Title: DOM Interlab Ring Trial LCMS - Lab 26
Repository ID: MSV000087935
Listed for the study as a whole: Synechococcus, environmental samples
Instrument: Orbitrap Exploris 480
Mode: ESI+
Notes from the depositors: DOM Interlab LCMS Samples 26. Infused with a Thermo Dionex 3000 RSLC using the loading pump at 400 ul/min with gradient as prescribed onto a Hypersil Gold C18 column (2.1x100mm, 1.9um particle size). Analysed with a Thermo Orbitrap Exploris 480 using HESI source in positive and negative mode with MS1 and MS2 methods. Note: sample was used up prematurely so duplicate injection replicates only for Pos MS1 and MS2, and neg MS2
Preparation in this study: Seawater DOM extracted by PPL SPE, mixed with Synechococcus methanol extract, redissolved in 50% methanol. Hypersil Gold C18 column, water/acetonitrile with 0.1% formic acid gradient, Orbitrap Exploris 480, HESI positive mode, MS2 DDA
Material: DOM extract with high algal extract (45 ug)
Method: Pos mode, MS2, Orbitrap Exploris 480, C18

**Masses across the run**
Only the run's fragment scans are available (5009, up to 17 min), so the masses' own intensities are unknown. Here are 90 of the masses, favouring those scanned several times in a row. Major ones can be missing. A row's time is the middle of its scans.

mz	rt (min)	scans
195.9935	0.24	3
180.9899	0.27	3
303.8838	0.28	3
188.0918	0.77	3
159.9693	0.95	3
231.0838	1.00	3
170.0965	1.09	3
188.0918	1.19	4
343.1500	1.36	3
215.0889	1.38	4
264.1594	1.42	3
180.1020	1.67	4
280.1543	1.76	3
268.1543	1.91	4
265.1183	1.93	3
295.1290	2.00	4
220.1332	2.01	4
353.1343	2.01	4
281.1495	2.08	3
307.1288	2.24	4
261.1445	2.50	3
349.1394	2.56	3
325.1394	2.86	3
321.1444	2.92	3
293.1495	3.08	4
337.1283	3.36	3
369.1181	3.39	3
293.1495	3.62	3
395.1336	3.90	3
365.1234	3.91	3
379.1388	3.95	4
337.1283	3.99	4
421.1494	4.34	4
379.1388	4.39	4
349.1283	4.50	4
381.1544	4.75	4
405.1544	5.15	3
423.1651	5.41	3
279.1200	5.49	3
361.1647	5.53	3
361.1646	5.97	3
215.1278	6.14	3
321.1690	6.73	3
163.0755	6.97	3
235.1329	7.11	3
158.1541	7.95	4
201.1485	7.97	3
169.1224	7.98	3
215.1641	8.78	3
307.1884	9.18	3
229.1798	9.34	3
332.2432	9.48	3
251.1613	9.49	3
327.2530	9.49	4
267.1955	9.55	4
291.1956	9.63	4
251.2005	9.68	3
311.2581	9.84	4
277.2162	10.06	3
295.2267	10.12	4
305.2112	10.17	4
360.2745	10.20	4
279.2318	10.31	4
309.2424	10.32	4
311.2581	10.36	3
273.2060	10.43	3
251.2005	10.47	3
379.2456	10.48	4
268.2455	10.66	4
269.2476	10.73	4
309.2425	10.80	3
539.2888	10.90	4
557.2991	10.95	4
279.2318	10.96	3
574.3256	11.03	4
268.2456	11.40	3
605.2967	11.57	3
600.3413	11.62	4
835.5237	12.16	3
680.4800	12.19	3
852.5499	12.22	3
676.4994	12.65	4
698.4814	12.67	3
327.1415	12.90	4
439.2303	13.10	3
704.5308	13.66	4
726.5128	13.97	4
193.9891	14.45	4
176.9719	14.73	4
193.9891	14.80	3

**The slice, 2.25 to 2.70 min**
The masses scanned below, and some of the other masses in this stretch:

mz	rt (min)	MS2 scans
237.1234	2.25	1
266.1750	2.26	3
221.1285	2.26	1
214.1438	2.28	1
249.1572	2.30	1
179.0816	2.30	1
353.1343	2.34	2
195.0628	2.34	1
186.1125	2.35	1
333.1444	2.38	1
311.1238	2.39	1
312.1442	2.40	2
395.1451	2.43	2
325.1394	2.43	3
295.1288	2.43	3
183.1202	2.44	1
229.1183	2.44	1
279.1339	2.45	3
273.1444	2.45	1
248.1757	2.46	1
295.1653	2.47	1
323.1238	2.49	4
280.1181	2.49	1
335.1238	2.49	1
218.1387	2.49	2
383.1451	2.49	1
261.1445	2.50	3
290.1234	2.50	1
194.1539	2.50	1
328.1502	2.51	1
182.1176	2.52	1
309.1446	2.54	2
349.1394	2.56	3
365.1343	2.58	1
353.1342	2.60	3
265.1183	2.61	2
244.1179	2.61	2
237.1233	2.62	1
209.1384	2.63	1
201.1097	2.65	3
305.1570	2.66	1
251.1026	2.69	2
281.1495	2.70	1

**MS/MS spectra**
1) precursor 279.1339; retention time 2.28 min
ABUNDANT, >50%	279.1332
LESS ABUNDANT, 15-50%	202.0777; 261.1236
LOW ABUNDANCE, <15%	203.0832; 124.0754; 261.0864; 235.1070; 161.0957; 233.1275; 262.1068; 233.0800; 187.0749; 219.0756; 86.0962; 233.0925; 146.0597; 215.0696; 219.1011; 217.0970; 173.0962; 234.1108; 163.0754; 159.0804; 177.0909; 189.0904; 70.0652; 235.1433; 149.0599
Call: Ion formula C14H19N2O4+; adduct and structure open. Another ion of the same compound would help confirm this.

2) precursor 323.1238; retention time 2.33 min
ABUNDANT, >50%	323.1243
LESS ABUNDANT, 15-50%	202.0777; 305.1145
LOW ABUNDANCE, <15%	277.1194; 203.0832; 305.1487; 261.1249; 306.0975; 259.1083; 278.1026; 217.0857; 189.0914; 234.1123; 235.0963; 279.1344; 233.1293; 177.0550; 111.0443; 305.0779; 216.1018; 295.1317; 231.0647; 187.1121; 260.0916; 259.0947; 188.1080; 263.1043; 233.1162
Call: Ion formula probably C15H19N2O6+.

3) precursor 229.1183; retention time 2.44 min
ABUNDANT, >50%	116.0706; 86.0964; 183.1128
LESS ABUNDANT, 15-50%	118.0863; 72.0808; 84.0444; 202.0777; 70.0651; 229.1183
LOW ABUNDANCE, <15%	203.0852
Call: Ion C10H17N2O4+, likely [M+H]+ of C10H16N2O4; structure open. Likely class: Carboxylic acids and derivatives.
Assigned peaks:
229.1183 C10H17N2O4+ (precursor)
183.1128 C9H15N2O2+ (loss of CH2O2)
118.0863 C5H12NO2+
116.0706 C5H10NO2+
86.0964 C5H12N+
84.0444 C4H6NO+
72.0808 C4H10N+
70.0651 C4H8N+
Candidates for C10H16N2O4 [M+H]+, with the chance of each:
Pyroglutamylvaline, CC(C)C(NC(=O)C1CCC(=O)N1)C(=O)O, p=0.24
Hydroxyprolyl-Proline, O=C(O)C1CCCN1C(=O)C1CC(O)CN1, p=0.03
CC(C)C(N)C(=O)N1C(=O)CCC1C(=O)O, p=0.03
not listed, p=0.70

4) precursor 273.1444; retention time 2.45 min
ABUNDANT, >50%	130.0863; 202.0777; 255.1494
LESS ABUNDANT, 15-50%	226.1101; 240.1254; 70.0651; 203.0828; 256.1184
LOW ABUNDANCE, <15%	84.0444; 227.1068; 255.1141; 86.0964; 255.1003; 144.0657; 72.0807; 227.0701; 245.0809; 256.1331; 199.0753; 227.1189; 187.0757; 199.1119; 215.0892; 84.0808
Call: Ion C12H21N2O5+, likely [M+H]+ of C12H20N2O5; structure open.

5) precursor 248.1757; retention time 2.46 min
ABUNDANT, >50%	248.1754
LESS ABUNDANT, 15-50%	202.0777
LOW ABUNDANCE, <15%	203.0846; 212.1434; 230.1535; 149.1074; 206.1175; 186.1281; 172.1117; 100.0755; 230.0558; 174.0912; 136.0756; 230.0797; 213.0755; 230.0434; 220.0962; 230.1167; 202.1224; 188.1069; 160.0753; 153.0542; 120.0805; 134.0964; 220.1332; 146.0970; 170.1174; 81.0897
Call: Ion formula probably C14H22N3O+. Another ion of the same compound would help confirm this.

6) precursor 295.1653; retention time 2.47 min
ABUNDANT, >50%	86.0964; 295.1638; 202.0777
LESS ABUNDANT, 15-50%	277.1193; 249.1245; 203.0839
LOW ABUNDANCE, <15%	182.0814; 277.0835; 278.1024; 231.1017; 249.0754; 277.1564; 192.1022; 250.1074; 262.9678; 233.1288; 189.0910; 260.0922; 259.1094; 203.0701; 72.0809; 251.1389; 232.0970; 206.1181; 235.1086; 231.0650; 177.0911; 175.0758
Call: Tentatively Ile-Tyr, CCC(C)C(N)C(=O)NC(Cc1ccc(O)cc1)C(=O)O or a related isomer (C15H22N2O4, [M+H]+).

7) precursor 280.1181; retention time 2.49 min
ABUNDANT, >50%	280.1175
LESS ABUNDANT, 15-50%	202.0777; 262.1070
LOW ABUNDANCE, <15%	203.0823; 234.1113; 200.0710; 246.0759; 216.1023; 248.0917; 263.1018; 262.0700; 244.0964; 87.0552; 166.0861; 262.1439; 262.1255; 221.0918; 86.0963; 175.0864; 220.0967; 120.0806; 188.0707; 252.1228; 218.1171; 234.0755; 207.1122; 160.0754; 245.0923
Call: Ion formula C14H18NO5+; adduct and structure open.

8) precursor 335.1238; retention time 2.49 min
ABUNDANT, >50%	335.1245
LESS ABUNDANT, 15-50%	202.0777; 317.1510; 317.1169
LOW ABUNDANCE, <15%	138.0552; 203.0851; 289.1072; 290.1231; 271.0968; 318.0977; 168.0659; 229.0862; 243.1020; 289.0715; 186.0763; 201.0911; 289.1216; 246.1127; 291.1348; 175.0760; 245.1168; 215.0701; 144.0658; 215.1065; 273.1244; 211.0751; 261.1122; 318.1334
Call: Mass differences fit NH3 to 318.0977. By mass alone: 168.0659 C8H10NO3+, 144.0658 C6H10NO3+, 138.0552 C7H8NO2+.

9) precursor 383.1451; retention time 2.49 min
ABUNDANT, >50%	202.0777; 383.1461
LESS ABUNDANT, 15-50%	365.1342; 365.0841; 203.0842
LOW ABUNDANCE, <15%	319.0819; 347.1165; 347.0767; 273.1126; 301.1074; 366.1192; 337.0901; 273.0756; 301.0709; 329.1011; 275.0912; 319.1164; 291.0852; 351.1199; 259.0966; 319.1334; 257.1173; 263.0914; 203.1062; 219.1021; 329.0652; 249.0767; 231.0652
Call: Ion formula probably C17H23N2O8+.
Assigned peaks:
383.1461 C17H23N2O8+ (precursor)
366.1192 C17H20NO8+ (loss of NH3)
365.1342 C17H21N2O7+ (loss of H2O)
319.0819 C16H15O7+
301.0709 C16H13O6+
275.0912 C15H15O5+
273.1126 C16H17O4+
273.0756 C15H13O5+
263.0914 C14H15O5+
259.0966 C15H15O4+
257.1173 C16H17O3+
249.0767 C13H13O5+
231.0652 C13H11O4+
219.1021 C13H15O3+
203.1062 C13H15O2+

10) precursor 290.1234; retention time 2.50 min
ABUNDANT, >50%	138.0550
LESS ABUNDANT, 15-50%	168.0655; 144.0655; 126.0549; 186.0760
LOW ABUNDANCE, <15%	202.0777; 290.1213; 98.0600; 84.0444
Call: Ion formula C12H20NO7+; adduct and structure open. Likely class: Organooxygen compounds.
Assigned peaks:
290.1213 C12H20NO7+ (precursor)
186.0760 C8H12NO4+
168.0655 C8H10NO3+
144.0655 C6H10NO3+
138.0550 C7H8NO2+
126.0549 C6H8NO2+
98.0600 C5H8NO+
84.0444 C4H6NO+

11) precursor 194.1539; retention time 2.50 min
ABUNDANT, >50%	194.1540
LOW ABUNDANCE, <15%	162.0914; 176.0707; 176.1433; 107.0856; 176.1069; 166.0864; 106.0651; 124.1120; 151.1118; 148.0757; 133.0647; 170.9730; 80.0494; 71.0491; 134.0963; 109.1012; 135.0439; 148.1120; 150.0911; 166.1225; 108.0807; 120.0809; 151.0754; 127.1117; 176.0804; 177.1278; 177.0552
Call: Ion C12H20NO+, likely [M+H]+ of C12H19NO; structure open.

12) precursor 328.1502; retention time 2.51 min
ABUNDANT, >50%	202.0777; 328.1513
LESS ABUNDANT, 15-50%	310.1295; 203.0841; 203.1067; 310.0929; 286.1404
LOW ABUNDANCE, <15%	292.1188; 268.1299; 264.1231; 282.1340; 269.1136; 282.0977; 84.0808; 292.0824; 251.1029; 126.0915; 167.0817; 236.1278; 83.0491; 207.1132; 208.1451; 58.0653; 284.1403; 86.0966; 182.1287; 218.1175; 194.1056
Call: Mass differences fit C2H2O to 286.1404, C2H4O2 to 268.1299. By mass alone: 167.0817 C8H11N2O2+, 126.0915 C7H12NO+, 84.0808 C5H10N+, 83.0491 C5H7O+.

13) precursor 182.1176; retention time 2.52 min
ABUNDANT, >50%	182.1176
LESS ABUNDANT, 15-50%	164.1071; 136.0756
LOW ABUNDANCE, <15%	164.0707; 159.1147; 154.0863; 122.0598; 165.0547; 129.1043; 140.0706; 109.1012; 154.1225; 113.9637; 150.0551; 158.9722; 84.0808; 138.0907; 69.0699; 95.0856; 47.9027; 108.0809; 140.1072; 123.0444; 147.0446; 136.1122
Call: Ion C10H16NO2+, likely [M+H]+ of C10H15NO2; structure open.
Assigned peaks:
182.1176 C10H16NO2+ (precursor)
164.1071 C10H14NO+ (loss of H2O)
154.1225 C9H16NO+ (loss of CO)
154.0863 C8H12NO2+ (loss of C2H4)
140.1072 C8H14NO+ (loss of C2H2O)
140.0706 C7H10NO2+ (loss of C3H6)
138.0907 C8H12NO+ (loss of C2H4O)
136.1122 C9H14N+ (loss of CH2O2)
136.0756 C8H10NO+ (loss of C2H6O)
123.0444 C7H7O2+ (loss of C3H9N)
122.0598 C7H8NO+ (loss of C3H8O)
109.1012 C8H13+ (loss of C2H3NO2)
108.0809 C7H10N+ (loss of C3H6O2)
95.0856 C7H11+ (loss of C3H5NO2)
84.0808 C5H10N+ (loss of C5H6O2)
69.0699 C5H9+
Candidates for C10H15NO2 [M+H]+, with the chance of each:
Etilefrine, CCNCC(O)c1cccc(O)c1, p=0.44
7-hydroxy-5-azatricyclo[6.3.0.01,5]undecan-6-one, O=C1C(O)C2CCCC23CCCN13, p=0.06
Oxilofrine, CNC(C)C(O)c1ccc(O)cc1, p=0.05
not listed, p=0.45

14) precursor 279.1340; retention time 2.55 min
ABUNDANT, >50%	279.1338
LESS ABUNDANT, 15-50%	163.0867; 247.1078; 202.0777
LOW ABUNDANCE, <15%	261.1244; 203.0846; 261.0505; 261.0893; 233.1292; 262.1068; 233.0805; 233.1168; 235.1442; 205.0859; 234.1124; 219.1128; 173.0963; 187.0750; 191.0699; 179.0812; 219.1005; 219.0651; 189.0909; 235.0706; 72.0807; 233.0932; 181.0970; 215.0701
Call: Ion formula probably C14H19N2O4+. The call may need more than this one scan.
Assigned peaks:
279.1338 C14H19N2O4+ (precursor)
262.1068 C14H16NO4+ (loss of NH3)
247.1078 C13H15N2O3+ (loss of CH4O)
235.1442 C13H19N2O2+ (loss of CO2)
235.0706 C11H11N2O4+ (loss of C3H8)
234.1124 C13H16NO3+ (loss of CH3NO)
233.1292 C13H17N2O2+ (loss of CH2O2)
233.0805 C13H13O4+ (loss of CH6N2)
219.1128 C12H15N2O2+ (loss of C2H4O2)
219.0651 C12H11O4+ (loss of C2H8N2)
215.0701 C13H11O3+
205.0859 C12H13O3+ (loss of C2H6N2O)
191.0699 C11H11O3+ (loss of C3H8N2O)
189.0909 C12H13O2+ (loss of C2H6N2O2)
187.0750 C12H11O2+ (loss of C2H8N2O2)
181.0970 C9H13N2O2+ (loss of C5H6O2)
179.0812 C9H11N2O2+
173.0963 C12H13O+
163.0867 C9H11N2O+
72.0807 C4H10N+

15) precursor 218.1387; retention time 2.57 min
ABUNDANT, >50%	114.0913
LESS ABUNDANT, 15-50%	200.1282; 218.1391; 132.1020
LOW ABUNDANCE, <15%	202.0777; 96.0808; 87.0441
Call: Ion formula C10H20NO4+; adduct and structure open.
Assigned peaks:
218.1391 C10H20NO4+ (precursor)
200.1282 C10H18NO3+ (loss of H2O)
132.1020 C6H14NO2+ (loss of C4H6O2)
114.0913 C6H12NO+
96.0808 C6H10N+
87.0441 C4H7O2+

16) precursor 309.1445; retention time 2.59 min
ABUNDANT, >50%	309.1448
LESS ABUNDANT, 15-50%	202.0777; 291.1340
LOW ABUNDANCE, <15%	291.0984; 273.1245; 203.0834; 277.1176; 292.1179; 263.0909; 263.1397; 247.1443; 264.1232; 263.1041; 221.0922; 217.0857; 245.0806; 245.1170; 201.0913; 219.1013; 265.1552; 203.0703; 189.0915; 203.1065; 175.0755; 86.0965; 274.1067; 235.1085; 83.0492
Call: Ion formula C15H21N2O5+; adduct and structure open. A better scan would help confirm this.

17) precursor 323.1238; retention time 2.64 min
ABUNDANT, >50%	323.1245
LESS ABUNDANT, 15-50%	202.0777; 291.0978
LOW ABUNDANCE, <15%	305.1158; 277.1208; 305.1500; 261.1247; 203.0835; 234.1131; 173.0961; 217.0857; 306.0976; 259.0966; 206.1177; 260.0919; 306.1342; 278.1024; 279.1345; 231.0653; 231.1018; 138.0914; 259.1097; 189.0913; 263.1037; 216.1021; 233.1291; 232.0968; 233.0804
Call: Ion formula probably C15H19N2O6+.

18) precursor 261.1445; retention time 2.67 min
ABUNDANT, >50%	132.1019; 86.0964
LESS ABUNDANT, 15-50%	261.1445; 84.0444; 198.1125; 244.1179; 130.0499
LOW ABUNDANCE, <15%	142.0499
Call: gamma-Glutamylleucine, C11H20N2O5, [M+H]+, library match (level 2). SMILES CC(C)CC(N=C(O)CCC(N)C(=O)O)C(=O)O Isomers are not excluded.
Assigned peaks:
261.1445 C11H21N2O5+ (precursor)
244.1179 C11H18NO5+ (loss of NH3)
198.1125 C10H16NO3+ (loss of CH5NO2)
142.0499 C6H8NO3+
132.1019 C6H14NO2+
130.0499 C5H8NO3+
86.0964 C5H12N+
84.0444 C4H6NO+

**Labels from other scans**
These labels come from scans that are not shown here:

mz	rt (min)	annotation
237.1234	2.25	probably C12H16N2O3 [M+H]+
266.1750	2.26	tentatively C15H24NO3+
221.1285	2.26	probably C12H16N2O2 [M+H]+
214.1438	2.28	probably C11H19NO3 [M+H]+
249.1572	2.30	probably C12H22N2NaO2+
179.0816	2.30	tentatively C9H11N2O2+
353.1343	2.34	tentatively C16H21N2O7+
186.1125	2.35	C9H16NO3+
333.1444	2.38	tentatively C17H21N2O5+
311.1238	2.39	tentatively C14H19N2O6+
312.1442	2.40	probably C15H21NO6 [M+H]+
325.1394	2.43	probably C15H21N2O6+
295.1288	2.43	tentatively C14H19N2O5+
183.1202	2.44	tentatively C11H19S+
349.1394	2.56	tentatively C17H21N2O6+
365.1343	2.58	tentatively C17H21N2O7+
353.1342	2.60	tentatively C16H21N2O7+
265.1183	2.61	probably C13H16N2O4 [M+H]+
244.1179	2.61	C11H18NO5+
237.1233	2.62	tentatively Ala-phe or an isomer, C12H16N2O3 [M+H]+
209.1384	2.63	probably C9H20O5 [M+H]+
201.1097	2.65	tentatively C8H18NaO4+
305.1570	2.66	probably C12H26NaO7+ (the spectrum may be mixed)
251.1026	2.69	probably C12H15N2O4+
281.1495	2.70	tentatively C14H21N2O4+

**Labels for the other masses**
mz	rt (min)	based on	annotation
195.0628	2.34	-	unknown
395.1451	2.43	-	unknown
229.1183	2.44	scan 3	probably C10H16N2O4 [M+H]+
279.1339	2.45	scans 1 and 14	probably C14H19N2O4+
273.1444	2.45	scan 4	probably C12H20N2O5 [M+H]+
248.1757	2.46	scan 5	tentatively C14H22N3O+
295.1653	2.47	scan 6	tentatively Ile-Tyr or an isomer, C15H22N2O4 [M+H]+
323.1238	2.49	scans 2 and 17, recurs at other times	tentatively C15H19N2O6+ (perhaps background, or a peak's tail)
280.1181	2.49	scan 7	probably C14H18NO5+
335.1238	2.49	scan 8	unknown
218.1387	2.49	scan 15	C10H20NO4+
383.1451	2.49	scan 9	tentatively C17H23N2O8+
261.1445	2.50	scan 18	putatively gamma-Glutamylleucine or an isomer, C11H20N2O5 [M+H]+
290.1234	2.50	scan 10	C12H20NO7+
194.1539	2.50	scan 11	probably C12H19NO [M+H]+
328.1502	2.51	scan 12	unknown
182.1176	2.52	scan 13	probably C10H15NO2 [M+H]+
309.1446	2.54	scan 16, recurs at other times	probably C15H21N2O5+ (perhaps background, or a peak's tail)